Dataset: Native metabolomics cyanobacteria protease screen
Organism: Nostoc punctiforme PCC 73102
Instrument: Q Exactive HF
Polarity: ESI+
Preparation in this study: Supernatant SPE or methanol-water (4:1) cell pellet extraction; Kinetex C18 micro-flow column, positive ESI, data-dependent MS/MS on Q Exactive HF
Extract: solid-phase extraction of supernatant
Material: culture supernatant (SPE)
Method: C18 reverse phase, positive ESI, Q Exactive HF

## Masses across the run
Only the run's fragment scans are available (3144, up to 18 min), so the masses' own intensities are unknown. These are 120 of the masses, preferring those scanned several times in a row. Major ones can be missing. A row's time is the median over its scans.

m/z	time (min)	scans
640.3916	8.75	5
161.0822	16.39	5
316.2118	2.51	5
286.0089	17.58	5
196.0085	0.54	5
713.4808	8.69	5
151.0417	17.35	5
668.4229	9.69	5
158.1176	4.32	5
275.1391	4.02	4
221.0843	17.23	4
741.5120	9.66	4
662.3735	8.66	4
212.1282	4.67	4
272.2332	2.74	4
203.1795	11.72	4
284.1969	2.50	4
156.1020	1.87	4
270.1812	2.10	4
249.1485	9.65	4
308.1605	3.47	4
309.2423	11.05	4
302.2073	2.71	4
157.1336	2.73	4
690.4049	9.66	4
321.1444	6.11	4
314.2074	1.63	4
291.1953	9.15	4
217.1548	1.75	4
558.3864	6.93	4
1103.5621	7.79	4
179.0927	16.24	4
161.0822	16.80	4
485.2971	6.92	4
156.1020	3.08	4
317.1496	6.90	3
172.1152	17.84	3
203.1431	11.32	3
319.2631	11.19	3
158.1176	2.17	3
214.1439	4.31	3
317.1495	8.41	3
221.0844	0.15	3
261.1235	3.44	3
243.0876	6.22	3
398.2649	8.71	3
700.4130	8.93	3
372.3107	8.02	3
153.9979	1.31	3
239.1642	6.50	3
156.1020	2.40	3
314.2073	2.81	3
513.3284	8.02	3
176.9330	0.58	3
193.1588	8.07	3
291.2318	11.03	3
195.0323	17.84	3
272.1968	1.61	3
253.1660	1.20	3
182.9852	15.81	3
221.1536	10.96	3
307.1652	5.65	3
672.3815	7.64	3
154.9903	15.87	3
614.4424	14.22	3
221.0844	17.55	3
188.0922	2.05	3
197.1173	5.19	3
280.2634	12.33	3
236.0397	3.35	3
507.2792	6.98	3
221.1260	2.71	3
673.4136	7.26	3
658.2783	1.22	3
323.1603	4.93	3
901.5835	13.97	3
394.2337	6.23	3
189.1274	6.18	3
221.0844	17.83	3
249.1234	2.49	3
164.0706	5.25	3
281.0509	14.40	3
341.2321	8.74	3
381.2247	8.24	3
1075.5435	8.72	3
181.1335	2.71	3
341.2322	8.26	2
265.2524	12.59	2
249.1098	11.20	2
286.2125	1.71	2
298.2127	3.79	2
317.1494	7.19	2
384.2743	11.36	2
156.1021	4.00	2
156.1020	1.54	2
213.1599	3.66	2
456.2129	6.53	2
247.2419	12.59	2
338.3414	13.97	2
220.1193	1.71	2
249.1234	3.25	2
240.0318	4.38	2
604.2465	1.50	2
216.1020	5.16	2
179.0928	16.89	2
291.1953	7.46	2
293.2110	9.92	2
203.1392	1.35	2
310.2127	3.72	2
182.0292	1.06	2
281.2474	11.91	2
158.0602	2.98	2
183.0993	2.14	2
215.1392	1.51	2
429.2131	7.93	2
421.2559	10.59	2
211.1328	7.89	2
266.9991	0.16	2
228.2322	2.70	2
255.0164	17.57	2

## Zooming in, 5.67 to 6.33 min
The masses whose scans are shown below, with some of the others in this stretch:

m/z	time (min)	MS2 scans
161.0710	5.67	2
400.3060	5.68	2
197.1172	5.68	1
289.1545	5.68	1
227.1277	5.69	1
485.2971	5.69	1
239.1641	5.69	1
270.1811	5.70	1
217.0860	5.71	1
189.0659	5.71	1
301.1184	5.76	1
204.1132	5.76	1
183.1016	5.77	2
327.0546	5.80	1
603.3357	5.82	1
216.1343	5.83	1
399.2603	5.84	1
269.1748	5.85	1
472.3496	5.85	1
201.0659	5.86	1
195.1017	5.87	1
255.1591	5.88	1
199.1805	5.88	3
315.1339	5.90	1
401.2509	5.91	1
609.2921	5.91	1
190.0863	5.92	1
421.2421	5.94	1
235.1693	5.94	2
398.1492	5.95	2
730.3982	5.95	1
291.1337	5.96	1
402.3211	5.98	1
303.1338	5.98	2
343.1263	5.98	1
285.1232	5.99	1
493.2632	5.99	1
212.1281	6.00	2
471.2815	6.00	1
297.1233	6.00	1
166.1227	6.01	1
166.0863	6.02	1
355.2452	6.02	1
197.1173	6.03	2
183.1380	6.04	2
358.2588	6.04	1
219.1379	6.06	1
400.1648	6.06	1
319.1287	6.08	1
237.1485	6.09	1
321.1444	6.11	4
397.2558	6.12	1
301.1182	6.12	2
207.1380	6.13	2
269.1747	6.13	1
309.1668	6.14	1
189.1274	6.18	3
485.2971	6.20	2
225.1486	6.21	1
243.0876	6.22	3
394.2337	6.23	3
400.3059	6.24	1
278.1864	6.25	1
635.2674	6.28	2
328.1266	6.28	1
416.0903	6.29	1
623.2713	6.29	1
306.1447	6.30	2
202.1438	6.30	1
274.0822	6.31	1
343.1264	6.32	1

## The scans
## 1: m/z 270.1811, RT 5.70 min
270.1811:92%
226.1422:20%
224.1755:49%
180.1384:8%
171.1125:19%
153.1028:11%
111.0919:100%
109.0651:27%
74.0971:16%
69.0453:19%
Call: Ion C13H24N3O3+, likely [M+H]+ of C13H23N3O3; structure open. Confidence 0.85. Likely class: Carboxylic acids and derivatives.
Fragment ions:
  m/z 270.1811 precursor
  m/z 224.1755 C12H22N3O+
  m/z 180.1384 C11H18NO+
  m/z 171.1125 C8H15N2O2+
  m/z 153.1028 C8H13N2O+
  m/z 111.0919 C6H11N2+
  m/z 109.0651 C7H9O+
  m/z 74.0971 C4H12N+
  m/z 69.0453 C3H5N2+

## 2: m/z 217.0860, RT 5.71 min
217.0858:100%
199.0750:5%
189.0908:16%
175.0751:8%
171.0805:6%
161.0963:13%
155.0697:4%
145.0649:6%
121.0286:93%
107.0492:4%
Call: Ion formula C13H13O3+; adduct and structure open. Confidence 0.98.
Fragment ions:
  m/z 217.0858 precursor
  m/z 199.0750 C13H11O2+
  m/z 189.0908 C12H13O2+
  m/z 175.0751 C11H11O2+
  m/z 171.0805 C12H11O+
  m/z 161.0963 C11H13O+
  m/z 145.0649 C10H9O+
  m/z 121.0286 C7H5O2+
  m/z 107.0492 C7H7O+

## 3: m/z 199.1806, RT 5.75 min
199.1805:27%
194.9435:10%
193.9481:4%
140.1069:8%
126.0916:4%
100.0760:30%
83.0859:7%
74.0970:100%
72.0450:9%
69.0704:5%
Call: Ion C11H23N2O+, likely [M+H]+ of C11H22N2O; structure open. Confidence 0.94. Likely class: Organic carbonic acids and derivatives.
Fragment ions:
  m/z 199.1805 precursor
  m/z 140.1069 C8H14NO+
  m/z 126.0916 C7H12NO+
  m/z 100.0760 C5H10NO+
  m/z 83.0859 C6H11+
  m/z 74.0970 C4H12N+
  m/z 72.0450 C3H6NO+
  m/z 69.0704 C5H9+
Candidates for C11H22N2O [M+H]+, with the chance of each:
  3-cyclohexyl-1,1-diethylurea, CCN(CC)C(=O)NC1CCCCC1 0.20
  other 0.80

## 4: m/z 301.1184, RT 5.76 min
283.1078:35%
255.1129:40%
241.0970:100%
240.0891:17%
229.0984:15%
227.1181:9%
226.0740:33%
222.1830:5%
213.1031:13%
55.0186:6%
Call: Ion C16H17N2O4+, likely [M+H]+ of C16H16N2O4; structure open. Confidence 0.90.
Fragment ions:
  m/z 283.1078 C16H15N2O3+
  m/z 255.1129 C15H15N2O2+
  m/z 241.0970 C14H13N2O2+
  m/z 240.0891 C14H12N2O2+•
  m/z 229.0984 C13H13N2O2+
  m/z 227.1181 C14H15N2O+
  m/z 226.0740 C13H10N2O2+•
  m/z 213.1031 C13H13N2O+
  m/z 55.0186 C3H3O+
Candidates for C16H16N2O4 [M+H]+, with the chance of each:
  C=CC1=C(C)C(=CC2=NC(=O)C(CCC(=O)O)=C2C)NC1=O 0.13
  other 0.87

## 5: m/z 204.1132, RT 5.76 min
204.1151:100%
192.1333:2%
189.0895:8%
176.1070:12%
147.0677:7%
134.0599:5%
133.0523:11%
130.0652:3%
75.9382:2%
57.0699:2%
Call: Ion C11H14N3O+, likely [M+H]+ of C11H13N3O; structure open. Confidence 0.79.
Fragment ions:
  m/z 204.1151 precursor
  m/z 189.0895 C10H11N3O+•
  m/z 147.0677 C9H9NO+•
  m/z 134.0599 C8H8NO+
  m/z 133.0523 C8H7NO+•
  m/z 130.0652 C9H8N+
  m/z 57.0699 C4H9+

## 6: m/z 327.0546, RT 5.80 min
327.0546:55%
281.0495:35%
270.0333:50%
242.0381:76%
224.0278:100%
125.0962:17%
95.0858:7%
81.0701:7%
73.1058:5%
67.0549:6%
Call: Mass differences fit CH2O2 to 281.0495. Formula candidates: C15H11N4O3S+, score 0.89. If right, neutral C15H10N4O3S, [M+H]+. If C15H11N4O3S+: assigned product ions: 281.0495 C14H9N4OS+, 270.0333 C13H8N3O2S+, 242.0381 C12H8N3OS+. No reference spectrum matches.

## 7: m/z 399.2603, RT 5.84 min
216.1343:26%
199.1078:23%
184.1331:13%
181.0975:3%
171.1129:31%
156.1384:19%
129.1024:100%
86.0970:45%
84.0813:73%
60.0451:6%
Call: Tentative composition C19H35N4O5+. Confidence 0.70.
Fragment ions:
  m/z 216.1343 C9H18N3O3+
  m/z 199.1078 C9H15N2O3+
  m/z 184.1331 C10H18NO2+
  m/z 171.1129 C8H15N2O2+
  m/z 156.1384 C9H18NO+
  m/z 129.1024 C6H13N2O+
  m/z 86.0970 C5H12N+
  m/z 84.0813 C5H10N+
  m/z 60.0451 C2H6NO+

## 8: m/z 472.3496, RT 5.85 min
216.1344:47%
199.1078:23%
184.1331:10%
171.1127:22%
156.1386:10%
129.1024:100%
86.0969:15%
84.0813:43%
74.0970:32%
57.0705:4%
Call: Fragments with one fitting formula: 171.1127 C8H15N2O2+, 156.1386 C9H18NO+, 129.1024 C6H13N2O+, 86.0969 C5H12N+, 84.0813 C5H10N+, 74.0970 C4H12N+. Possible markers: 86.0969 (leucine or isoleucine immonium), 84.0813 (lysine or pipecolate immonium). Formula candidates: C23H46N5O5+, score 0.26. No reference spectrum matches.

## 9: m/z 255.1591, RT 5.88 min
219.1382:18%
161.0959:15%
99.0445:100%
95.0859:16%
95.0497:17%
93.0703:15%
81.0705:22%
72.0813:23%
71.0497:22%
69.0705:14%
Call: Ion C14H23O4+, likely [M+H]+ of C14H22O4; structure open. Confidence 0.84.
Fragment ions:
  m/z 219.1382 C14H19O2+
  m/z 161.0959 C11H13O+
  m/z 99.0445 C5H7O2+
  m/z 95.0859 C7H11+
  m/z 95.0497 C6H7O+
  m/z 93.0703 C7H9+
  m/z 81.0705 C6H9+
  m/z 71.0497 C4H7O+
  m/z 69.0705 C5H9+
Candidates for C14H22O4 [M+H]+, with the chance of each:
  tetradecane-2,5,10,13-tetrone, CC(=O)CCC(=O)CCCCC(=O)CCC(C)=O 0.16
  other 0.84

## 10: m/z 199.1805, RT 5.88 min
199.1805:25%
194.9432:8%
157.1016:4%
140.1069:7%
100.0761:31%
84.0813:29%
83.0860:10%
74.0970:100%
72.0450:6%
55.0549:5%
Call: Ion C11H23N2O+, likely [M+H]+ of C11H22N2O; structure open. Confidence 0.92. Likely class: Organic carbonic acids and derivatives.
Fragment ions:
  m/z 199.1805 precursor
  m/z 140.1069 C8H14NO+
  m/z 100.0761 C5H10NO+
  m/z 84.0813 C5H10N+
  m/z 83.0860 C6H11+
  m/z 74.0970 C4H12N+
  m/z 72.0450 C3H6NO+
  m/z 55.0549 C4H7+
Candidates for C11H22N2O [M+H]+, with the chance of each:
  3-cyclohexyl-1,1-diethylurea, CCN(CC)C(=O)NC1CCCCC1 0.20
  other 0.80

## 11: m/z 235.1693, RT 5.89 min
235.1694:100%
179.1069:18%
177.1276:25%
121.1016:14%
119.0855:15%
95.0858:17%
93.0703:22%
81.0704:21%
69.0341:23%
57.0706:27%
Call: Ion formula C15H23O2+; adduct and structure open. Confidence 1.00.
Fragment ions:
  m/z 235.1694 precursor
  m/z 179.1069 C11H15O2+
  m/z 177.1276 C12H17O+
  m/z 121.1016 C9H13+
  m/z 119.0855 C9H11+
  m/z 95.0858 C7H11+
  m/z 93.0703 C7H9+
  m/z 81.0704 C6H9+
  m/z 69.0341 C4H5O+
  m/z 57.0706 C4H9+

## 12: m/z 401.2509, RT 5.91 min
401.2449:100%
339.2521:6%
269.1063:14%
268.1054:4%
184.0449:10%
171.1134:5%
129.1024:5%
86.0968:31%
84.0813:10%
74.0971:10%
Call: Fragments with one fitting formula: 171.1134 C8H15N2O2+, 129.1024 C6H13N2O+, 86.0968 C5H12N+, 84.0813 C5H10N+. Possible markers: 86.0968 (leucine or isoleucine immonium), 84.0813 (lysine or pipecolate immonium). No formula scored well. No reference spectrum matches.

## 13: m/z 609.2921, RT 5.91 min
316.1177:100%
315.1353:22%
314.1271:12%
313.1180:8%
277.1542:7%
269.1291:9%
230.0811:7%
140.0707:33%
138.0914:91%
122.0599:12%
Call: Fragments with one fitting formula: 140.0707 C7H10NO2+, 138.0914 C8H12NO+, 122.0599 C7H8NO+. No formula scored well. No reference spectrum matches.

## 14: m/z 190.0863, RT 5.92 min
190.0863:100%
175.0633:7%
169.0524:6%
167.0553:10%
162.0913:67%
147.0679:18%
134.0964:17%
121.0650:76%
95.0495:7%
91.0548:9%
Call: Ion formula C11H12NO2+; adduct and structure open. Confidence 1.00.
Fragment ions:
  m/z 190.0863 precursor
  m/z 162.0913 C10H12NO+
  m/z 147.0679 C9H9NO+•
  m/z 134.0964 C9H12N+
  m/z 121.0650 C8H9O+
  m/z 95.0495 C6H7O+
  m/z 91.0548 C7H7+

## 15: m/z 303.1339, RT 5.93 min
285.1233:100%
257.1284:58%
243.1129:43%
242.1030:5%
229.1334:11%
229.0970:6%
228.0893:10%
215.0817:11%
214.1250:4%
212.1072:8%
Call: Ion formula C16H19N2O4+; adduct and structure open. Confidence 1.00.
Fragment ions:
  m/z 285.1233 C16H17N2O3+
  m/z 257.1284 C15H17N2O2+
  m/z 243.1129 C14H15N2O2+
  m/z 229.1334 C14H17N2O+
  m/z 229.0970 C13H13N2O2+
  m/z 215.0817 C12H11N2O2+
  m/z 212.1072 C14H14NO+

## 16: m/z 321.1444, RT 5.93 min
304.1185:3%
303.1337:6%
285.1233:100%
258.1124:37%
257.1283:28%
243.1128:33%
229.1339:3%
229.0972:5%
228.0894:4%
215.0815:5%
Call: Ion C16H21N2O5+, likely [M+H]+ of C16H20N2O5; structure open. Confidence 0.89.
Fragment ions:
  m/z 303.1337 C16H19N2O4+
  m/z 285.1233 C16H17N2O3+
  m/z 258.1124 C15H16NO3+
  m/z 257.1283 C15H17N2O2+
  m/z 243.1128 C14H15N2O2+
  m/z 229.0972 C13H13N2O2+
  m/z 215.0815 C12H11N2O2+

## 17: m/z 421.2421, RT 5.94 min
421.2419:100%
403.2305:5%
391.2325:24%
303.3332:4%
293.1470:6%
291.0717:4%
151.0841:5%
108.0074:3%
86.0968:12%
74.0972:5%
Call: Tentative composition C19H34N4NaO5+. Confidence 0.70.
Fragment ions:
  m/z 421.2419 precursor
  m/z 391.2325 C18H32N4NaO4+
  m/z 293.1470 C13H22N2NaO4+
  m/z 151.0841 C6H12N2NaO+
  m/z 86.0968 C5H12N+
  m/z 74.0972 C4H12N+

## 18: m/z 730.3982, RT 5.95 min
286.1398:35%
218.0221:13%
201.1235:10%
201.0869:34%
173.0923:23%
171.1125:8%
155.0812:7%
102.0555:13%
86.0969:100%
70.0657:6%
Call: Fragments with one fitting formula: 173.0923 C7H13N2O3+, 102.0555 C4H8NO2+, 86.0969 C5H12N+, 70.0657 C4H8N+. Possible markers: 86.0969 (leucine or isoleucine immonium). No formula scored well. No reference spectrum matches.

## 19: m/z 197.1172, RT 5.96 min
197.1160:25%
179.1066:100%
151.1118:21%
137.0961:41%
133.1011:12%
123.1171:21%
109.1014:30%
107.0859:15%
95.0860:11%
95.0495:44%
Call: Ion formula C11H17O3+; adduct and structure open. Confidence 0.99.
Fragment ions:
  m/z 197.1160 precursor
  m/z 179.1066 C11H15O2+
  m/z 151.1118 C10H15O+
  m/z 137.0961 C9H13O+
  m/z 133.1011 C10H13+
  m/z 123.1171 C9H15+
  m/z 109.1014 C8H13+
  m/z 107.0859 C8H11+
  m/z 95.0860 C7H11+
  m/z 95.0495 C6H7O+

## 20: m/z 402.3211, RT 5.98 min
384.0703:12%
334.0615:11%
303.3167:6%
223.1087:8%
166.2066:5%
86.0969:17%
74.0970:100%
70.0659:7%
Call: Tentative composition C22H44NO5+. Confidence 0.74.
Fragment ions:
  m/z 86.0969 C5H12N+
  m/z 74.0970 C4H12N+
  m/z 70.0659 C4H8N+

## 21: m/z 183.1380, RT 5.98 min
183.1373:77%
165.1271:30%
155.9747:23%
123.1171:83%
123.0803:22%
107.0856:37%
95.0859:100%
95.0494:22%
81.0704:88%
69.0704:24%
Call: Ion C11H19O2+, likely [M+H]+ of C11H18O2; structure open. Confidence 0.90.
Fragment ions:
  m/z 183.1373 precursor
  m/z 165.1271 C11H17O+
  m/z 123.1171 C9H15+
  m/z 123.0803 C8H11O+
  m/z 107.0856 C8H11+
  m/z 95.0859 C7H11+
  m/z 95.0494 C6H7O+
  m/z 81.0704 C6H9+
  m/z 69.0704 C5H9+

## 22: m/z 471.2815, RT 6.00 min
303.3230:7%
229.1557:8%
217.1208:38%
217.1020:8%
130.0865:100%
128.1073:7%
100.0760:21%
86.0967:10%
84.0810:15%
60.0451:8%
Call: Fragments with one fitting formula: 130.0865 C6H12NO2+, 128.1073 C7H14NO+, 100.0760 C5H10NO+, 86.0967 C5H12N+, 84.0810 C5H10N+. Formula candidates: C22H39N4O7+, score 0.11. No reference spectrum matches.

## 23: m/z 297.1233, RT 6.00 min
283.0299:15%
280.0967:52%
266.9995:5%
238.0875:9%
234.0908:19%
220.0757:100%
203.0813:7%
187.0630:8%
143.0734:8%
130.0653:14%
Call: Ion C17H17N2O3+, likely [M+H]+ of C17H16N2O3; structure open. Confidence 0.92.
Fragment ions:
  m/z 280.0967 C17H14NO3+
  m/z 238.0875 C15H12NO2+
  m/z 220.0757 C15H10NO+
  m/z 203.0813 C11H11N2O2+
  m/z 130.0653 C9H8N+
Candidates for C17H16N2O3 [M+H]+, with the chance of each:
  NC(Cc1c(Oc2ccccc2)[nH]c2ccccc12)C(=O)O (in silico) 0.11
  3-(1H-indol-3-yl)-2-(phenoxyamino)propanoic acid, O=C(O)C(Cc1c[nH]c2ccccc12)NOc1ccccc1 0.03
  other 0.86

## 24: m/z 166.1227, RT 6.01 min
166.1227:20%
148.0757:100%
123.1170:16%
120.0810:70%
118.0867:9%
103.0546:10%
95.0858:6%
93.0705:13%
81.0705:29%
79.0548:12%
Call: Ion formula C10H16NO+; adduct and structure open. Confidence 0.96.
Fragment ions:
  m/z 166.1227 precursor
  m/z 123.1170 C9H15+
  m/z 120.0810 C8H10N+
  m/z 103.0546 C8H7+
  m/z 95.0858 C7H11+
  m/z 93.0705 C7H9+
  m/z 81.0705 C6H9+
  m/z 79.0548 C6H7+

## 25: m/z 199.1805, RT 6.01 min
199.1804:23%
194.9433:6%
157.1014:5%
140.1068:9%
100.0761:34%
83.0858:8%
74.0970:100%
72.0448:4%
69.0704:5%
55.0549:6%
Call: Ion C11H23N2O+, likely [M+H]+ of C11H22N2O; structure open. Confidence 0.94. Likely class: Organic carbonic acids and derivatives.
Fragment ions:
  m/z 199.1804 precursor
  m/z 140.1068 C8H14NO+
  m/z 100.0761 C5H10NO+
  m/z 83.0858 C6H11+
  m/z 74.0970 C4H12N+
  m/z 72.0448 C3H6NO+
  m/z 69.0704 C5H9+
  m/z 55.0549 C4H7+
Candidates for C11H22N2O [M+H]+, with the chance of each:
  3-cyclohexyl-1,1-diethylurea, CCN(CC)C(=O)NC1CCCCC1 0.20
  other 0.80

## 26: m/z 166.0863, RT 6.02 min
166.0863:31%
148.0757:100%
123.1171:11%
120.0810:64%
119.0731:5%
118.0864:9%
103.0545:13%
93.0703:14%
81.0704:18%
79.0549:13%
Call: Ion C9H12NO2+, likely [M+H]+ of C9H11NO2; structure open. Confidence 0.86.
Fragment ions:
  m/z 166.0863 precursor
  m/z 148.0757 C9H10NO+
  m/z 120.0810 C8H10N+
  m/z 103.0545 C8H7+
  m/z 93.0703 C7H9+
  m/z 81.0704 C6H9+
  m/z 79.0549 C6H7+

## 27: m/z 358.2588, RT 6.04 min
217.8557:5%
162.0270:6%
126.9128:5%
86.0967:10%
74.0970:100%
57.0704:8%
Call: Tentative composition C19H36NO5+. Confidence 0.85.
Fragment ions:
  m/z 86.0967 C5H12N+
  m/z 74.0970 C4H12N+
  m/z 57.0704 C4H9+

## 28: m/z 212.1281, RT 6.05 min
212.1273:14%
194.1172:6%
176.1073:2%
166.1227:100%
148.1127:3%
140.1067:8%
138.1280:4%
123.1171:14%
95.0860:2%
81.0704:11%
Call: Ion formula C11H18NO3+; adduct and structure open. Confidence 1.00.
Fragment ions:
  m/z 212.1273 precursor
  m/z 194.1172 C11H16NO2+
  m/z 166.1227 C10H16NO+
  m/z 140.1067 C8H14NO+
  m/z 123.1171 C9H15+
  m/z 81.0704 C6H9+

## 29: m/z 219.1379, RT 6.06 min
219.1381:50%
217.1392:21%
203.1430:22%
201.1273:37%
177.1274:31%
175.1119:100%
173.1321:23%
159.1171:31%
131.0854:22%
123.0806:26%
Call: Ion formula C14H19O2+; adduct and structure open. Confidence 1.00.
Fragment ions:
  m/z 219.1381 precursor
  m/z 201.1273 C14H17O+
  m/z 177.1274 C12H17O+
  m/z 175.1119 C12H15O+
  m/z 173.1321 C13H17+
  m/z 159.1171 C12H15+
  m/z 131.0854 C10H11+
  m/z 123.0806 C8H11O+

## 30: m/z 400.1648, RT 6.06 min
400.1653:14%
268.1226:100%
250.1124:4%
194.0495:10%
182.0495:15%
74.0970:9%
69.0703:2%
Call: Ion C16H26N5O5S+, likely [M+H]+ of C16H25N5O5S; structure open. Confidence 0.97. Likely class: Purine nucleosides.
Fragment ions:
  m/z 400.1653 precursor
  m/z 74.0970 C4H12N+
Candidates for C16H25N5O5S [M+H]+, with the chance of each:
  CSc1nc(NCCC(C)CO)c2ncn(C3OC(CO)C(O)C3O)c2n1 0.46
  other 0.54

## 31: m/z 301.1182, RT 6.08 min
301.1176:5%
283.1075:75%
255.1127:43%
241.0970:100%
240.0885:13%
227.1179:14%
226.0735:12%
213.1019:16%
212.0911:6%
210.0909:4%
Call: Ion C16H17N2O4+, likely [M+H]+ of C16H16N2O4; structure open. Confidence 0.90.
Fragment ions:
  m/z 301.1176 precursor
  m/z 283.1075 C16H15N2O3+
  m/z 255.1127 C15H15N2O2+
  m/z 241.0970 C14H13N2O2+
  m/z 227.1179 C14H15N2O+
  m/z 226.0735 C13H10N2O2+•
  m/z 213.1019 C13H13N2O+
Candidates for C16H16N2O4 [M+H]+, with the chance of each:
  C=CC1=C(C)C(=CC2=NC(=O)C(CCC(=O)O)=C2C)NC1=O 0.13
  other 0.87

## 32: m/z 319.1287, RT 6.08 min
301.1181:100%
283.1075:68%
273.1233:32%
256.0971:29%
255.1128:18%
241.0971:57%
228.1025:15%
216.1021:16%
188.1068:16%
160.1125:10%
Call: Ion C16H19N2O5+, likely [M+H]+ of C16H18N2O5; structure open. Confidence 0.96.
Fragment ions:
  m/z 301.1181 C16H17N2O4+
  m/z 283.1075 C16H15N2O3+
  m/z 273.1233 C15H17N2O3+
  m/z 256.0971 C15H14NO3+
  m/z 255.1128 C15H15N2O2+
  m/z 241.0971 C14H13N2O2+
  m/z 228.1025 C14H14NO2+
  m/z 216.1021 C13H14NO2+
  m/z 188.1068 C12H14NO+
  m/z 160.1125 C11H14N+

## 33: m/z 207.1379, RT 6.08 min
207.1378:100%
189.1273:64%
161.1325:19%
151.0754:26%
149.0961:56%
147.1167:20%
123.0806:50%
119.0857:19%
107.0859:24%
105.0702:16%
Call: Ion formula C13H19O2+; adduct and structure open. Confidence 1.00.
Fragment ions:
  m/z 207.1378 precursor
  m/z 189.1273 C13H17O+
  m/z 161.1325 C12H17+
  m/z 151.0754 C9H11O2+
  m/z 149.0961 C10H13O+
  m/z 147.1167 C11H15+
  m/z 123.0806 C8H11O+
  m/z 119.0857 C9H11+
  m/z 107.0859 C8H11+
  m/z 105.0702 C8H9+

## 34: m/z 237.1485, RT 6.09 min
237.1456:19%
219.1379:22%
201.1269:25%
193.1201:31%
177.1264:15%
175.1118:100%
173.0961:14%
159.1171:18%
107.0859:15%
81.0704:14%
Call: Ion C14H21O3+, likely [M+H]+ of C14H20O3; structure open. Confidence 0.81.
Fragment ions:
  m/z 219.1379 C14H19O2+
  m/z 201.1269 C14H17O+
  m/z 175.1118 C12H15O+
  m/z 173.0961 C12H13O+
  m/z 159.1171 C12H15+
  m/z 107.0859 C8H11+
  m/z 81.0704 C6H9+

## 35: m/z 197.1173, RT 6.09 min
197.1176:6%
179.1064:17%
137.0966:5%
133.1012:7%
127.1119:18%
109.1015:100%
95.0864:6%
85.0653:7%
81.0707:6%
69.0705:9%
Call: Ion formula C11H17O3+; adduct and structure open. Confidence 0.99.
Fragment ions:
  m/z 197.1176 precursor
  m/z 179.1064 C11H15O2+
  m/z 137.0966 C9H13O+
  m/z 133.1012 C10H13+
  m/z 127.1119 C8H15O+
  m/z 109.1015 C8H13+
  m/z 95.0864 C7H11+
  m/z 85.0653 C5H9O+
  m/z 81.0707 C6H9+
  m/z 69.0705 C5H9+

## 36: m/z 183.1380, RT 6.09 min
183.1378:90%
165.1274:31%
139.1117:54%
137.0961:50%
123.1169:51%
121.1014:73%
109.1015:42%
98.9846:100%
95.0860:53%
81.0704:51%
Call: Ion formula C11H19O2+; adduct and structure open. Confidence 1.00.
Fragment ions:
  m/z 183.1378 precursor
  m/z 165.1274 C11H17O+
  m/z 139.1117 C9H15O+
  m/z 137.0961 C9H13O+
  m/z 123.1169 C9H15+
  m/z 121.1014 C9H13+
  m/z 109.1015 C8H13+
  m/z 95.0860 C7H11+
  m/z 81.0704 C6H9+
Candidates for C11H18O2 [M+H]+, with the chance of each:
  4-(2-hydroxyethyl)-3,5,5-trimethylcyclohex-2-en-1-one, CC1=CC(=O)CC(C)(C)C1CCO 0.12
  other 0.88

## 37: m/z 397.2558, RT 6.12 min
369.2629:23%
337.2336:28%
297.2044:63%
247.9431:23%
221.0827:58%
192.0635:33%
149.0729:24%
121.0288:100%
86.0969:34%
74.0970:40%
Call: Mass differences fit CO to 369.2629. Fragments with one fitting formula: 86.0969 C5H12N+, 74.0970 C4H12N+. Possible markers: 86.0969 (leucine or isoleucine immonium). No formula scored well. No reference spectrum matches.

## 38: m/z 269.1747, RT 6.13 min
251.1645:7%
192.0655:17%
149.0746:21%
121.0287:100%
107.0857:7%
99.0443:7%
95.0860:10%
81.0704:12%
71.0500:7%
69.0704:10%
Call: Ion C15H25O4+, likely [M+H]+ of C15H24O4; structure open. Confidence 0.92.
Fragment ions:
  m/z 251.1645 C15H23O3+
  m/z 121.0287 C7H5O2+
  m/z 107.0857 C8H11+
  m/z 99.0443 C5H7O2+
  m/z 95.0860 C7H11+
  m/z 81.0704 C6H9+
  m/z 71.0500 C4H7O+
  m/z 69.0704 C5H9+

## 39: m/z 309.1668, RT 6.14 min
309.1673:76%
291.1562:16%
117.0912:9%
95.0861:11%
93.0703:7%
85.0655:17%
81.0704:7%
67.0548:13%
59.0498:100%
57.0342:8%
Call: Tentative composition C15H26NaO5+. The call may need more than this one scan. Confidence 0.62.
Fragment ions:
  m/z 309.1673 precursor
  m/z 117.0912 C6H13O2+
  m/z 95.0861 C7H11+
  m/z 93.0703 C7H9+
  m/z 85.0655 C5H9O+
  m/z 81.0704 C6H9+
  m/z 67.0548 C5H7+
  m/z 59.0498 C3H7O+
  m/z 57.0342 C3H5O+

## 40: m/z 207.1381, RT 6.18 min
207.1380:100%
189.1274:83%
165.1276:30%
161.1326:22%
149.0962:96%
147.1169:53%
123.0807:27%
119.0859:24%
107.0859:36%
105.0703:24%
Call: Ion formula C13H19O2+; adduct and structure open. Confidence 1.00.
Fragment ions:
  m/z 207.1380 precursor
  m/z 189.1274 C13H17O+
  m/z 165.1276 C11H17O+
  m/z 161.1326 C12H17+
  m/z 149.0962 C10H13O+
  m/z 147.1169 C11H15+
  m/z 123.0807 C8H11O+
  m/z 119.0859 C9H11+
  m/z 107.0859 C8H11+
  m/z 105.0703 C8H9+

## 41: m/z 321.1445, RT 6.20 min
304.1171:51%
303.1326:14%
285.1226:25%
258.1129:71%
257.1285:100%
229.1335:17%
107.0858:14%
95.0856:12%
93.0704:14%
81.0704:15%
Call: Ion formula C16H21N2O5+; adduct and structure open. Confidence 0.98.
Fragment ions:
  m/z 258.1129 C15H16NO3+
  m/z 257.1285 C15H17N2O2+
  m/z 229.1335 C14H17N2O+
  m/z 107.0858 C8H11+
  m/z 95.0856 C7H11+
  m/z 93.0704 C7H9+
  m/z 81.0704 C6H9+

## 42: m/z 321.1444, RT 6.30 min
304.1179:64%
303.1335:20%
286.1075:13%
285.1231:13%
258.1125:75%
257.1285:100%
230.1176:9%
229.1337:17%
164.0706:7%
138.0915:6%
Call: Ion formula C16H21N2O5+; adduct and structure open. Confidence 1.00.
Fragment ions:
  m/z 304.1179 C16H18NO5+
  m/z 286.1075 C16H16NO4+
  m/z 285.1231 C16H17N2O3+
  m/z 258.1125 C15H16NO3+
  m/z 257.1285 C15H17N2O2+
  m/z 230.1176 C14H16NO2+
  m/z 229.1337 C14H17N2O+
  m/z 164.0706 C9H10NO2+
  m/z 138.0915 C8H12NO+

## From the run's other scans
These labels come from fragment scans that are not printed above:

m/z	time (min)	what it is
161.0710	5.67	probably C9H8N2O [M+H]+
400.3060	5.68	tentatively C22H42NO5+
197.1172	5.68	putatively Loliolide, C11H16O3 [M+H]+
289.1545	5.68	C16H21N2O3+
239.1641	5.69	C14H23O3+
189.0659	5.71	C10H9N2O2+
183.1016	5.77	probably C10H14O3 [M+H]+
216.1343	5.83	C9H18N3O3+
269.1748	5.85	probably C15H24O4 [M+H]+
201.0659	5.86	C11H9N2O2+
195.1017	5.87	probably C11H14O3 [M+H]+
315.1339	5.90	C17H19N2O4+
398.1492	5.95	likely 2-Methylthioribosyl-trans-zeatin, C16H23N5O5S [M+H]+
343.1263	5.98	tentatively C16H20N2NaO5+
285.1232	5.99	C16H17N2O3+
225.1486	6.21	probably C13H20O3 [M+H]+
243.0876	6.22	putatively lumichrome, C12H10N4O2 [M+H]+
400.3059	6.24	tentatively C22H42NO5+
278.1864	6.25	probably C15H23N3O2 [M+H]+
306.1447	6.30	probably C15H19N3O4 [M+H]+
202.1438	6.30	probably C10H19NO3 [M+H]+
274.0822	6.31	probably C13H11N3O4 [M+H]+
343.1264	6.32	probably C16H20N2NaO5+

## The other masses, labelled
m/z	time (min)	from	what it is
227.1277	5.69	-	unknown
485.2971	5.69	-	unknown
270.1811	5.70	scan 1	probably C13H23N3O3 [M+H]+
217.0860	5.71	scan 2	C13H13O3+
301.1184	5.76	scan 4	probably C16H16N2O4 [M+H]+
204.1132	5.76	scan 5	probably C11H13N3O [M+H]+
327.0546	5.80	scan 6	unknown
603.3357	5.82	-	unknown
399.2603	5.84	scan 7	tentatively C19H35N4O5+
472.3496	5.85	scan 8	unknown
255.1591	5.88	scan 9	probably C14H22O4 [M+H]+
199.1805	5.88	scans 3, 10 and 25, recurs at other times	probably C11H22N2O [M+H]+ (perhaps background, or a peak's tail)
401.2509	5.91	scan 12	unknown
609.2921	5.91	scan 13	unknown
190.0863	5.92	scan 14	C11H12NO2+
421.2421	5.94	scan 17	tentatively C19H34N4NaO5+
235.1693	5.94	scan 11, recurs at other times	C15H23O2+ (perhaps background, or a peak's tail)
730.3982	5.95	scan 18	unknown
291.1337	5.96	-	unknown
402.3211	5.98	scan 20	tentatively C22H44NO5+
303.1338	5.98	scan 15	C16H19N2O4+
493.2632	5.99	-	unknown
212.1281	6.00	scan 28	C11H18NO3+
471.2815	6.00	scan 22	unknown
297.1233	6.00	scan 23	probably C17H16N2O3 [M+H]+
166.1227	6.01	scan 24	C10H16NO+
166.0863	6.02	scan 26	probably C9H11NO2 [M+H]+
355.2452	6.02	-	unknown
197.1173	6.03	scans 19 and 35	C11H17O3+
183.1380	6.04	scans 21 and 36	probably C11H18O2 [M+H]+
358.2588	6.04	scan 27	tentatively C19H36NO5+
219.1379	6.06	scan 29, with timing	probably [M+H-H2O]+ of the molecule that gives 237.1485 (C14H20O3)
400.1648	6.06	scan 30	probably C16H25N5O5S [M+H]+
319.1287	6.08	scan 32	probably C16H18N2O5 [M+H]+
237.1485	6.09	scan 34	probably C14H20O3 [M+H]+
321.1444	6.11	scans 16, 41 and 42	probably C16H20N2O5 [M+H]+
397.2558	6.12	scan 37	unknown
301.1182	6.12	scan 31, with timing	probably [M+H-H2O]+ of the molecule that gives 319.1287 (C16H18N2O5)
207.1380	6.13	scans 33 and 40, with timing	probably [M+H-H2O]+ of the molecule that gives 225.1486 (C13H20O3)
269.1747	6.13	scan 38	probably C15H24O4 [M+H]+
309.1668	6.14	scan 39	tentatively C15H26NaO5+
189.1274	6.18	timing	probably [M+H-2H2O]+ of the molecule that gives 225.1486 (C13H20O3)
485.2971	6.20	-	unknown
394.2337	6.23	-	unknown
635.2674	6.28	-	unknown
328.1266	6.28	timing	probably [M+Na]+ of the molecule that gives 306.1447 (C15H19N3O4)
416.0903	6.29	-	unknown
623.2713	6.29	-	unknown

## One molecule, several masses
- At 6.08 min, 2 masses probably come from one molecule, C16H18N2O5: 319.1287 [M+H]+ and 301.1182 [M+H-H2O]+.
- At 6.09 min, 2 masses probably come from one molecule, C14H20O3: 237.1485 [M+H]+ and 219.1379 [M+H-H2O]+.
- At 6.21 min, 3 masses probably come from one molecule, C13H20O3: 225.1486 [M+H]+, 207.1380 [M+H-H2O]+ and 189.1274 [M+H-2H2O]+.
- At 6.30 min, 2 masses probably come from one molecule, C15H19N3O4: 306.1447 [M+H]+ and 328.1266 [M+Na]+.